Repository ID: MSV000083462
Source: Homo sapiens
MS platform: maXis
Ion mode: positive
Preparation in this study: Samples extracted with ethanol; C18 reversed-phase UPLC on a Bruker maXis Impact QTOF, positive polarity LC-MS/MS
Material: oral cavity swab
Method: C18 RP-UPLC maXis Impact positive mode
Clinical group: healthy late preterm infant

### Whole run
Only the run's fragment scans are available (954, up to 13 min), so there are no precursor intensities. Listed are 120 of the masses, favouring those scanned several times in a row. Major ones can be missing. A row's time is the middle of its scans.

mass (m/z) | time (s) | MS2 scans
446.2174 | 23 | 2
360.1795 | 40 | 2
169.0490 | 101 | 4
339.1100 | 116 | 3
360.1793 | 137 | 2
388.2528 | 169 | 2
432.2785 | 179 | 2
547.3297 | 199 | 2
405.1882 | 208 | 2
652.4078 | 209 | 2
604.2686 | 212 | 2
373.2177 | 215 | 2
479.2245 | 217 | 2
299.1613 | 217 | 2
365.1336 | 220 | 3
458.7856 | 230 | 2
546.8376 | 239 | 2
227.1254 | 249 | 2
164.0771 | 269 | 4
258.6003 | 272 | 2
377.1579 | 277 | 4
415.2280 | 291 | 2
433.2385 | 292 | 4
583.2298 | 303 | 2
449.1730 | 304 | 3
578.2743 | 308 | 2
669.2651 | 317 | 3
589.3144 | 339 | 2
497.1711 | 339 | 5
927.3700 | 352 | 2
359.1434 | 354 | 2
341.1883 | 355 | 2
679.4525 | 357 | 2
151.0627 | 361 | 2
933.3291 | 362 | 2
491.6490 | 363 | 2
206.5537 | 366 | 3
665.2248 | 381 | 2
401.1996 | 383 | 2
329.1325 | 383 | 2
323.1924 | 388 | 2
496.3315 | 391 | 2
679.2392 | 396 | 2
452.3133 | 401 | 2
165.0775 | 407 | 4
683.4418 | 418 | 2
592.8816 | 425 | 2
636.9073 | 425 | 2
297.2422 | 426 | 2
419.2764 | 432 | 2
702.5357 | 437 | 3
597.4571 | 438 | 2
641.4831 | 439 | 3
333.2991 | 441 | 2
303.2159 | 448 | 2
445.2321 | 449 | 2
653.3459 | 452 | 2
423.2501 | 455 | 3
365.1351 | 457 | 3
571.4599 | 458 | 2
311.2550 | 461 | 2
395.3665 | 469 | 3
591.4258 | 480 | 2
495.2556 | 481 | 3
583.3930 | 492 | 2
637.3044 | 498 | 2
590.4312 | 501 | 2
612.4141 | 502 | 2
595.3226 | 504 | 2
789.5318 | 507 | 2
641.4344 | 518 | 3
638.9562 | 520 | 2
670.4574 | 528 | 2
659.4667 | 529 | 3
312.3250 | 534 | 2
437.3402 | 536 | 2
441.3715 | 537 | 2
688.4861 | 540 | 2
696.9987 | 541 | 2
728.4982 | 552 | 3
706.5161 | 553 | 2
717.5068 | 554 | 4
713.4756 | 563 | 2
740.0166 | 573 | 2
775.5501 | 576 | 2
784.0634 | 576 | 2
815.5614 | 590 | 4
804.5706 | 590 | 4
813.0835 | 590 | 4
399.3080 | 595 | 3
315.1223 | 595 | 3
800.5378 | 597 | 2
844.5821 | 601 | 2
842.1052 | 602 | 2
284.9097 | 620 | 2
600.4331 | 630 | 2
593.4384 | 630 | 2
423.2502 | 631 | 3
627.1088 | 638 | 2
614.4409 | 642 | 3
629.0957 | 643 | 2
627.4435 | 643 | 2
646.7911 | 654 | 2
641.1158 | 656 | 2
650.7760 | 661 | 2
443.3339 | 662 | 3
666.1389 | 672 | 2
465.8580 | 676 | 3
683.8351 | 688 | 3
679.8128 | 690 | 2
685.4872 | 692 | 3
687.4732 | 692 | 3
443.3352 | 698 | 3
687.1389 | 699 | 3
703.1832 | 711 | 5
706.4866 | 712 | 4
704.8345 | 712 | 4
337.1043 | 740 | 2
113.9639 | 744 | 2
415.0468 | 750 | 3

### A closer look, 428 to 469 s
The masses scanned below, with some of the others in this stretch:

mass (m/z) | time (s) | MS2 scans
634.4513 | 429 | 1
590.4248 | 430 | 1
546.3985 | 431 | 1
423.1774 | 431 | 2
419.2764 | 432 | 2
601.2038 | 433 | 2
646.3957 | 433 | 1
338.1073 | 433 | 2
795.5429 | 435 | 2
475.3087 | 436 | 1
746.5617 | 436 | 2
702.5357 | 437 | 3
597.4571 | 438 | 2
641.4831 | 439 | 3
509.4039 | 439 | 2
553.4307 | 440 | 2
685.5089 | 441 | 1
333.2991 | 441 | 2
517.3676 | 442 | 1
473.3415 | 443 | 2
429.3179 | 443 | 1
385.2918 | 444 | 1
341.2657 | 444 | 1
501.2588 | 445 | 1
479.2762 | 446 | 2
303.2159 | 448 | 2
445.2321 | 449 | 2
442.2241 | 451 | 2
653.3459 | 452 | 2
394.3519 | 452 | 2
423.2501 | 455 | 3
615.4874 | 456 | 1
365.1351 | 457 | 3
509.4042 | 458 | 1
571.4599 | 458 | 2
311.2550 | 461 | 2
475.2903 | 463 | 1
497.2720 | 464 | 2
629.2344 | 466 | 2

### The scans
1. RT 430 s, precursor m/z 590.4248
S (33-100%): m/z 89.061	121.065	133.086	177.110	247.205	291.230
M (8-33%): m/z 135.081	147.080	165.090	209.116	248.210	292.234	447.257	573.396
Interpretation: Tentatively CCCCCCCCCc1ccc(OCCOCCOCCOCCOCCOCCOCCOCCO)cc1 or a related isomer (C31H56O9, [M+NH4]+). Likely class: Phenol ethers.
Fragment ions: 121.065 = C8H9O+; 135.081 = C9H11O+; 147.080 = C10H11O+; 165.090 = C10H13O2+; 209.116 = C12H17O3+; 247.205 = C17H27O+; 291.230 = C19H31O2+; 447.257 = C22H39O9+ (C9H21N lost); 573.396 = C31H57O9+ (NH3 lost)
Structure candidates for C31H56O9 [M+NH4]+, most likely first: CCCCCCCCCc1ccc(OCCOCCOCCOCCOCCOCCOCCOCCO)cc1 0.30; CCCCCCC(C)(C)c1ccc(OCCOCCOCCOCCOCCOCCOCCOCCO)cc1 0.20; something else 0.50

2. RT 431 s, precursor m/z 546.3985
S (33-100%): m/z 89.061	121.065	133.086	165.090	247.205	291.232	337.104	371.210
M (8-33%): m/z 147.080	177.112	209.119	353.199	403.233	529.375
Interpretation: Ion C29H56NO8+, likely [M+NH4]+ of C29H52O8; structure open. Likely class: Phenol ethers.
Fragment ions: 121.065 = C8H9O+; 147.080 = C10H11O+; 165.090 = C10H13O2+; 209.119 = C12H17O3+; 247.205 = C17H27O+; 291.232 = C19H31O2+; 403.233 = C20H35O8+ (C9H21N lost); 529.375 = C29H53O8+ (NH3 lost)
Structure candidates for C29H52O8 [M+NH4]+, most likely first: CCCCCCCCCc1ccc(OCCOCCOCCOCCOCCOCCOCCO)cc1 0.43; CC(C)CCCCCCc1ccc(OCCOCCOCCOCCOCCOCCOCCO)cc1 0.07; something else 0.50

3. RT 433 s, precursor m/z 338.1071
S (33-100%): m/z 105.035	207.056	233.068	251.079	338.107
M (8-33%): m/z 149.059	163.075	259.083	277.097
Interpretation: Best ion formula, uncertain: C18H18NaO5+. The selected precursor is its M+1 isotope peak.

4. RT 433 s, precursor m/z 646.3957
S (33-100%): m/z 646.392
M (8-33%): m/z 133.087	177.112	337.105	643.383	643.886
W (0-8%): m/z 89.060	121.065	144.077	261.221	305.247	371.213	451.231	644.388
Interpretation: By mass alone: 89.060 C4H9O2+. Often a marker: 89.060 (polyethylene glycol unit); isomers are possible. No formula scored well. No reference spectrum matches.

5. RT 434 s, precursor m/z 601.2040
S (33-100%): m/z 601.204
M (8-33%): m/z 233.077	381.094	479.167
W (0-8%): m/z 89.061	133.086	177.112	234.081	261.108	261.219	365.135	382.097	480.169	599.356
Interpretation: Best ion formula, uncertain: C25H38NaO15+. The call may need more than this one scan.
Fragment ions: 89.061 = C4H9O2+; 133.086 = C6H13O3+; 177.112 = C8H17O4+; 233.077 = C11H14NaO4+; 261.108 = C13H18NaO4+; 365.135 = C22H21O5+; 479.167 = C18H32NaO13+ (C7H6O2 lost); 601.204 = C25H38NaO15+ (precursor)

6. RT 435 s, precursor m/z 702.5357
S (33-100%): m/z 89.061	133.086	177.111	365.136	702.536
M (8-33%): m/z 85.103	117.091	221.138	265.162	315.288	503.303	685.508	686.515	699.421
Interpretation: Ion C35H76NO12+, likely [M+NH4]+ of C35H72O12; structure open. Likely class: Organooxygen compounds. This scan alone may not settle the call.
Fragment ions: 85.103 = C6H13+; 89.061 = C4H9O2+; 117.091 = C6H13O2+; 133.086 = C6H13O3+; 177.111 = C8H17O4+; 221.138 = C10H21O5+; 265.162 = C12H25O6+; 315.288 = C19H39O3+; 503.303 = C22H47O12+ (C13H29N lost); 685.508 = C35H73O12+ (NH3 lost); 702.536 = C35H76NO12+ (precursor)
Structure candidates for C35H72O12 [M+NH4]+, most likely first: CCCCCCCCCCCCCOCCOCCOCCOCCOCCOCCOCCOCCOCCOCCOCCO 0.33; CC(C)CCCCCCCCCCOCCOCCOCCOCCOCCOCCOCCOCCOCCOCCOCCO 0.07; something else 0.60

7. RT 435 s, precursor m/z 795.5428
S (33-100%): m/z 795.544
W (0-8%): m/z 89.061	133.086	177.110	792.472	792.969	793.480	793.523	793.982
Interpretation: Best ion formula, uncertain: C39H80NaO14+. Another ion of the same compound would help confirm this.

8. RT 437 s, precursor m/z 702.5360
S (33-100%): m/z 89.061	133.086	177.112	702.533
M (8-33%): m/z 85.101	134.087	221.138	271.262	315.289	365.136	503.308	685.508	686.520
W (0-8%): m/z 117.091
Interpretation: Best ion formula, uncertain: C35H76NO12+.
Fragment ions: 85.101 = C6H13+; 89.061 = C4H9O2+; 117.091 = C6H13O2+; 133.086 = C6H13O3+; 177.112 = C8H17O4+; 221.138 = C10H21O5+; 271.262 = C17H35O2+; 315.289 = C19H39O3+; 503.308 = C22H47O12+ (C13H29N lost); 685.508 = C35H73O12+ (NH3 lost); 702.533 = C35H76NO12+ (precursor)
Structure candidates for C35H72O12 [M+NH4]+, most likely first: CCCCCCCCCCCCCOCCOCCOCCOCCOCCOCCOCCOCCOCCOCCOCCO 0.34; CC(C)CCCCCCCCCCOCCOCCOCCOCCOCCOCCOCCOCCOCCOCCOCCO 0.04; something else 0.62

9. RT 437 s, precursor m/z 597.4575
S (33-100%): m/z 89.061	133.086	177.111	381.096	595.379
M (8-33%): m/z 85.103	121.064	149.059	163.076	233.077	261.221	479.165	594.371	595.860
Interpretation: Ion C31H65O10+, likely [M+H]+ of C31H64O10; structure open. Likely class: Organooxygen compounds. This scan alone may not settle the call.
Fragment ions: 85.103 = C6H13+; 89.061 = C4H9O2+; 121.064 = C8H9O+; 133.086 = C6H13O3+; 149.059 = C9H9O2+; 163.076 = C10H11O2+; 177.111 = C8H17O4+; 261.221 = C18H29O+
Structure candidates for C31H64O10 [M+H]+, most likely first: CCCCCCCCCCCCCOCCOCCOCCOCCOCCOCCOCCOCCOCCO 0.23; CC(C)CCCCCCCCCCOCCOCCOCCOCCOCCOCCOCCOCCOCCO 0.04; CCCCCCCCCCC(C)COCCOCCOCCOCCOCCOCCOCCOCCOCCO 0.03; something else 0.70

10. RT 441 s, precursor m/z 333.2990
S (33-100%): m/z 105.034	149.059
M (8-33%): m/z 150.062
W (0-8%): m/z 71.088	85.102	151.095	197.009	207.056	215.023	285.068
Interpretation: Ion C19H41O4+, likely [M+H]+ of C19H40O4; structure open.

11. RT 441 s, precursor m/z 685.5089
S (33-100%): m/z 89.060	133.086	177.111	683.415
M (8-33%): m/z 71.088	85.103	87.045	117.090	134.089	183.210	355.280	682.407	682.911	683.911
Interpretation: Comes out with scan 6, and the two masses fit one molecule, C35H72O12, as [M+NH4]+ there and [M+H]+ here. So this ion is probably C35H73O12+.
Fragment ions: 85.103 = C6H13+; 87.045 = C4H7O2+; 89.060 = C4H9O2+; 117.090 = C6H13O2+; 133.086 = C6H13O3+; 177.111 = C8H17O4+; 183.210 = C13H27+; 355.280 = C21H39O4+
Structure candidates for C35H72O12 [M+H]+, most likely first: CCCCCCCCCCCCCOCCOCCOCCOCCOCCOCCOCCOCCOCCOCCOCCO 0.42; CC(C)CCCCCCCCCCOCCOCCOCCOCCOCCOCCOCCOCCOCCOCCOCCO 0.05; something else 0.53

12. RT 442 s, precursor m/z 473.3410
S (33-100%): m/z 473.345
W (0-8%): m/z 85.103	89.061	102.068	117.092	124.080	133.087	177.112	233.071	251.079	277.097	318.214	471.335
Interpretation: Ion C24H50NaO7+, likely [M+Na]+ of C24H50O7; structure open. This scan alone may not settle the call.
Fragment ions: 85.103 = C6H13+; 117.092 = C6H13O2+; 473.345 = C24H50NaO7+ (precursor)
Structure candidates for C24H50O7 [M+Na]+, most likely first: Hexaethylene glycol monododecyl ether, CCCCCCCCCCCCOCCOCCOCCOCCOCCOCCO 0.33; something else 0.67

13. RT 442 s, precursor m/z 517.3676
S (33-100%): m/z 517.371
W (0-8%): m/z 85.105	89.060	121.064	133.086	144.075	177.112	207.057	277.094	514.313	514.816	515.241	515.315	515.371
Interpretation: Ion formula C26H54NaO8+; adduct and structure open. Another ion of the same compound would help confirm this.

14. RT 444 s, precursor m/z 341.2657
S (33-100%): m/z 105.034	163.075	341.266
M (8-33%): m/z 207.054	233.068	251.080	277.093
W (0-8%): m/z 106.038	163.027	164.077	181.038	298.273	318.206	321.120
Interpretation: Ranked ion formulas (unconfirmed): C20H37O4+, score 0.09. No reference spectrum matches.

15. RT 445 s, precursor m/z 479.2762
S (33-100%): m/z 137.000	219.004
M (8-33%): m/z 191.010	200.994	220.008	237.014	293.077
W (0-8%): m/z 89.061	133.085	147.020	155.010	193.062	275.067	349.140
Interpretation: Ranked ion formulas (unconfirmed): C23H44O8P+, score 0.41. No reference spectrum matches.

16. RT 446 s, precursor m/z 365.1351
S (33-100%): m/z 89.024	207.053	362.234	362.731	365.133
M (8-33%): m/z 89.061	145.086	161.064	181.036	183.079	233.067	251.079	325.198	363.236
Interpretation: Best ion formula, uncertain: C20H22NaO5+. This scan alone may not settle the call. Some main peaks are unassigned, so the spectrum may be mixed.

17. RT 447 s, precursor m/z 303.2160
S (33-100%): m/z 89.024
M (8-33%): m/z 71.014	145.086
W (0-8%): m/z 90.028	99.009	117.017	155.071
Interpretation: [M+H]+ of C16H30O5; best candidate, uncertain: dibutyl 2-butoxybutanedioate, CCCCOC(=O)CC(OCCCC)C(=O)OCCCC.
Fragment ions: 71.014 = C3H3O2+; 89.024 = C3H5O3+; 99.009 = C4H3O3+; 145.086 = C7H13O3+ (C9H18O2 lost)
Structure candidates for C16H30O5 [M+H]+, most likely first: dibutyl 2-butoxybutanedioate, CCCCOC(=O)CC(OCCCC)C(=O)OCCCC 0.58; bis(2-methylpropyl) 2-(2-methylpropoxy)butanedioate, CC(C)COC(=O)CC(OCC(C)C)C(=O)OCC(C)C 0.09; something else 0.33

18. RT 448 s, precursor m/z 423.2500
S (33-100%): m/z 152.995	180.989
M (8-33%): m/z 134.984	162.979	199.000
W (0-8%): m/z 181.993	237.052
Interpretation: [M+H]+ of C20H39O7P; best candidate, uncertain: dibutyl 2-dibutoxyphosphorylbutanedioate, CCCCOC(=O)CC(C(=O)OCCCC)P(=O)(OCCCC)OCCCC. Likely class: Organic phosphonic acids and derivatives.
Fragment ions: 134.984 = C3H4O4P+; 152.995 = C3H6O5P+; 162.979 = C4H4O5P+; 180.989 = C4H6O6P+; 199.000 = C4H8O7P+; 237.052 = C8H14O6P+ (C12H26O lost)
Structure candidates for C20H39O7P [M+H]+, most likely first: dibutyl 2-dibutoxyphosphorylbutanedioate, CCCCOC(=O)CC(C(=O)OCCCC)P(=O)(OCCCC)OCCCC 0.64; something else 0.36

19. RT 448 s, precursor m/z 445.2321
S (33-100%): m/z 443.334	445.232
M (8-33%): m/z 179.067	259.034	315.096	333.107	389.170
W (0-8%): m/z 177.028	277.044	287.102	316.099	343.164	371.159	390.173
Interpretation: Best ion formula, uncertain: C20H39NaO7P+. Likely class: Organic phosphonic acids and derivatives.
Fragment ions: 177.028 = C4H11NaO4P+; 179.067 = C8H12NaO3+; 259.034 = C8H13NaO6P+ (C12H26O lost); 287.102 = C11H21NaO5P+ (C9H18O2 lost); 315.096 = C12H21NaO6P+ (C8H18O lost); 333.107 = C12H23NaO7P+ (C8H16 lost); 371.159 = C16H29NaO6P+ (C4H10O lost); 389.170 = C16H31NaO7P+ (C4H8 lost); 445.232 = C20H39NaO7P+ (precursor)

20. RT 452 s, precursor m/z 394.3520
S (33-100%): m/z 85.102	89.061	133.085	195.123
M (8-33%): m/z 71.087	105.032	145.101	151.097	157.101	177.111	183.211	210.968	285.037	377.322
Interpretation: Ion C21H48NO5+, likely [M+NH4]+ of C21H44O5; structure open. Likely class: Organooxygen compounds. This scan alone may not settle the call.
Fragment ions: 71.087 = C5H11+; 85.102 = C6H13+; 145.101 = C11H13+; 151.097 = C6H15O4+; 183.211 = C13H27+; 195.123 = C8H19O5+ (C13H29N lost); 377.322 = C21H45O5+ (NH3 lost)
Structure candidates for C21H44O5 [M+NH4]+, most likely first: 2-[2-[2-(2-tridecoxyethoxy)ethoxy]ethoxy]ethanol, CCCCCCCCCCCCCOCCOCCOCCOCCO 0.12; 2-[2-[2-(2-tridecan-7-yloxyethoxy)ethoxy]ethoxy]ethanol, CCCCCCC(CCCCCC)OCCOCCOCCOCCO 0.06; CCCCCCCCCCCC(C)OCCOCCOCCOCCO (in silico) 0.04; something else 0.78

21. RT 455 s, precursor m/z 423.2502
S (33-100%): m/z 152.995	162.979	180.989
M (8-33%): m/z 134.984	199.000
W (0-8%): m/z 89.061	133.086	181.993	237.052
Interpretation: Best ion formula, uncertain: C20H40O7P+. This scan alone may not settle the call.
Fragment ions: 134.984 = C3H4O4P+; 152.995 = C3H6O5P+; 162.979 = C4H4O5P+; 180.989 = C4H6O6P+; 199.000 = C4H8O7P+; 237.052 = C8H14O6P+ (C12H26O lost)
Structure candidates for C20H39O7P [M+H]+, most likely first: dibutyl 2-dibutoxyphosphorylbutanedioate, CCCCOC(=O)CC(C(=O)OCCCC)P(=O)(OCCCC)OCCCC 0.33; something else 0.67

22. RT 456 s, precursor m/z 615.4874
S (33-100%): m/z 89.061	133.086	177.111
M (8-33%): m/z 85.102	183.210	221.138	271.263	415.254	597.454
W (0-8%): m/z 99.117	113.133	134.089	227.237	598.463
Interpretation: By mass alone: 113.133 C8H17+, 99.117 C7H15+, 89.061 C4H9O2+, 85.102 C6H13+. Often a marker: 89.061 (polyethylene glycol unit); isomers are possible. No formula scored well. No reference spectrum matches.

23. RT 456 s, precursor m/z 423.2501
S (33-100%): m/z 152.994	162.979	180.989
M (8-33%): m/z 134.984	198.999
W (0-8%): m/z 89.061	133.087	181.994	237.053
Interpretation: Best ion formula, uncertain: C20H40O7P+. This scan alone may not settle the call.
Fragment ions: 134.984 = C3H4O4P+; 152.994 = C3H6O5P+; 162.979 = C4H4O5P+; 180.989 = C4H6O6P+; 198.999 = C4H8O7P+
Structure candidates for C20H39O7P [M+H]+, most likely first: dibutyl 2-dibutoxyphosphorylbutanedioate, CCCCOC(=O)CC(C(=O)OCCCC)P(=O)(OCCCC)OCCCC 0.33; something else 0.67

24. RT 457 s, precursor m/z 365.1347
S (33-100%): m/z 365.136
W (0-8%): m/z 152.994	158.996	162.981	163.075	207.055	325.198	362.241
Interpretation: Best ion formula, uncertain: C20H22NaO5+. This scan alone may not settle the call.

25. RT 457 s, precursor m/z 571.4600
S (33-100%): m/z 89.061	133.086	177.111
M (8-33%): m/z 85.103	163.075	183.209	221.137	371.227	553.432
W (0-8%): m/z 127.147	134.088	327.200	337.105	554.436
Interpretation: By mass alone: 127.147 C9H19+, 89.061 C4H9O2+, 85.103 C6H13+. Often a marker: 89.061 (polyethylene glycol unit); isomers are possible. No formula scored well. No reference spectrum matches.

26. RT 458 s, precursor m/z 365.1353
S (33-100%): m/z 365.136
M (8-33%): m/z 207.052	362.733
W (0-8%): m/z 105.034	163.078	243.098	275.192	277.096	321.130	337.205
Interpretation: Best ion formula, uncertain: C20H22NaO5+. This scan alone may not settle the call.

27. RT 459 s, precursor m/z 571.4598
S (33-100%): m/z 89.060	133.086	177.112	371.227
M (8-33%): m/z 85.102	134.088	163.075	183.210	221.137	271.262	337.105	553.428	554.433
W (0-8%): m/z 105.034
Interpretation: By mass alone: 89.060 C4H9O2+, 85.102 C6H13+. Often a marker: 89.060 (polyethylene glycol unit); isomers are possible. No formula scored well. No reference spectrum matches.

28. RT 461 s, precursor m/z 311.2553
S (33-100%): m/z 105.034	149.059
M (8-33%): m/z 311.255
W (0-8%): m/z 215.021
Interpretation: Best ion formula, uncertain: C19H35O3+. Another ion of the same compound would help confirm this.

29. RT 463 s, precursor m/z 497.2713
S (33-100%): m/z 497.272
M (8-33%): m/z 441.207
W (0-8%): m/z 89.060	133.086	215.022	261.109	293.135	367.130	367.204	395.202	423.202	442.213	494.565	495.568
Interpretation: Best ion formula, uncertain: C24H42NaO9+. This scan alone may not settle the call.
Fragment ions: 89.060 = C4H9O2+; 133.086 = C6H13O3+; 293.135 = C14H22NaO5+; 423.202 = C20H32NaO8+ (C4H10O lost); 441.207 = C20H34NaO9+ (C4H8 lost); 497.272 = C24H42NaO9+ (precursor)

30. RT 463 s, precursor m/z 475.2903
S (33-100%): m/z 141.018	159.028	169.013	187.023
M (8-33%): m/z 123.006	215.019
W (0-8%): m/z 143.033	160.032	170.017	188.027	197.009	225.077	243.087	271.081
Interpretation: Ion C24H43O9+, likely [M+H]+ of C24H42O9; structure open. Likely class: Carboxylic acids and derivatives.
Fragment ions: 141.018 = C6H5O4+; 143.033 = C6H7O4+; 159.028 = C6H7O5+; 169.013 = C7H5O5+; 187.023 = C7H7O6+; 197.009 = C8H5O6+; 215.019 = C8H7O7+; 225.077 = C11H13O5+; 243.087 = C11H15O6+
Structure candidates for C24H42O9 [M+H]+, most likely first: CCCCOC(=O)CC(C(=O)OCCCC)C(C(=O)OCCCC)C(O)C(=O)OCCCC (in silico) 0.12; something else 0.88

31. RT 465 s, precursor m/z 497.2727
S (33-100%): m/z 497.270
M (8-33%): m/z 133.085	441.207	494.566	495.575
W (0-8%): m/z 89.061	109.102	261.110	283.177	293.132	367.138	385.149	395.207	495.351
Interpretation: Appears at about the same time as scan 30, and the two masses fit one molecule, C24H42O9, as [M+H]+ there and [M+Na]+ here. That would make the ion C24H42NaO9+.
Fragment ions: 89.061 = C4H9O2+; 109.102 = C8H13+; 133.085 = C6H13O3+; 283.177 = C12H27O7+; 293.132 = C14H22NaO5+; 367.138 = C16H24NaO8+ (C8H18O lost); 385.149 = C16H26NaO9+ (C8H16 lost); 441.207 = C20H34NaO9+ (C4H8 lost); 497.270 = C24H42NaO9+ (precursor)

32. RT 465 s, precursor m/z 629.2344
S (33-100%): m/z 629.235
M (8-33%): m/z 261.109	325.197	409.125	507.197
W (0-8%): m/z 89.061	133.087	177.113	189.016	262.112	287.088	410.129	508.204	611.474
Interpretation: Best ion formula, uncertain: C34H38NaO10+.

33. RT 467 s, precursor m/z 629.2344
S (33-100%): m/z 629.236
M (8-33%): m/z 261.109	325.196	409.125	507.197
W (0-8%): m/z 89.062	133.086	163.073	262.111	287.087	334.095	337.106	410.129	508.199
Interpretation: Best ion formula, uncertain: C34H38NaO10+.
Fragment ions: 163.073 = C8H12NaO2+; 261.109 = C13H18NaO4+; 629.236 = C34H38NaO10+ (precursor)

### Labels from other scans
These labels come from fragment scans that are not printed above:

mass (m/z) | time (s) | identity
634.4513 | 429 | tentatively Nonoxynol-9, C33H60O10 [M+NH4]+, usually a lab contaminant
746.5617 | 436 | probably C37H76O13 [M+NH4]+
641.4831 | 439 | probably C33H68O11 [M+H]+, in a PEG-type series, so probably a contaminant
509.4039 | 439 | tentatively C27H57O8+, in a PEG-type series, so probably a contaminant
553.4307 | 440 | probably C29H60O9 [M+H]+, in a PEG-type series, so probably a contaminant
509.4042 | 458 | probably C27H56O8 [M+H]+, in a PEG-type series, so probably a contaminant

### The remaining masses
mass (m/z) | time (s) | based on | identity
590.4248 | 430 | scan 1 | tentatively CCCCCCCCCc1ccc(OCCOCCOCCOCCOCCOCCOCCOCCO)cc1 or an isomer, C31H56O9 [M+NH4]+, usually a lab contaminant
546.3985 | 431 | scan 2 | probably C29H52O8 [M+NH4]+
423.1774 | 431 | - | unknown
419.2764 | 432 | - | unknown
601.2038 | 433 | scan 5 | tentatively C25H38NaO15+
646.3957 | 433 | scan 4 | unknown
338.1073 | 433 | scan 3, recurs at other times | perhaps an isotope peak of C18H18NaO5+ (perhaps background, or a peak's tail)
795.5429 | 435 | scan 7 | tentatively C39H80NaO14+
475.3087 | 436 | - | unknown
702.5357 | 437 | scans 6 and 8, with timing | probably [M+NH4]+ of the molecule that gives 685.5089 (C35H72O12), in a PEG-type series, so probably a contaminant
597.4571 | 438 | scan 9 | probably C31H64O10 [M+H]+, in a PEG-type series, so probably a contaminant
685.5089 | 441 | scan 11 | probably C35H72O12 [M+H]+, in a PEG-type series, so probably a contaminant
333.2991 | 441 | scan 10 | probably C19H40O4 [M+H]+
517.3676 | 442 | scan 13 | probably C26H54NaO8+, in a PEG-type series, so probably a contaminant
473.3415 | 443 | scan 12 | probably C24H50O7 [M+Na]+, in a PEG-type series, so probably a contaminant
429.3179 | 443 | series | probably a PEG-type polymer or detergent, in a series with steps of C2H4O
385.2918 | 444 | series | probably a PEG-type polymer or detergent, in a series with steps of C2H4O
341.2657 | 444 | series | probably a PEG-type polymer or detergent, in a series with steps of C2H4O
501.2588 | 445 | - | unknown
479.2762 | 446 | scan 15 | unknown
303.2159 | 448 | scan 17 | tentatively dibutyl 2-butoxybutanedioate, C16H30O5 [M+H]+, usually a lab contaminant
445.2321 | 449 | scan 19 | tentatively C20H39NaO7P+
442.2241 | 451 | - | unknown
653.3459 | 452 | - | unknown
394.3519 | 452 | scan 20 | probably C21H44O5 [M+NH4]+
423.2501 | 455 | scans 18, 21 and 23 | tentatively dibutyl 2-dibutoxyphosphorylbutanedioate, C20H39O7P [M+H]+, usually a lab contaminant
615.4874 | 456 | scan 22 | unknown
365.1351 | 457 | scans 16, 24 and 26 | tentatively C20H22NaO5+ (the spectrum may be mixed)
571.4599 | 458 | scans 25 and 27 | unknown
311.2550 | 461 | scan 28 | tentatively C19H35O3+
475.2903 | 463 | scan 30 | probably C24H42O9 [M+H]+
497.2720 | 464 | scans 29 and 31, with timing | probably [M+Na]+ of the molecule that gives 475.2903 (C24H42O9)
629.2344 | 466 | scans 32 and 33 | tentatively C34H38NaO10+

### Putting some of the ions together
- At 441 s, 2 masses probably come from one molecule, C35H72O12, in a PEG-type series, so probably a contaminant: 685.5089 [M+H]+ and 702.5357 [M+NH4]+.
- At 463 s, 2 masses probably come from one molecule, C24H42O9: 475.2903 [M+H]+ and 497.2720 [M+Na]+.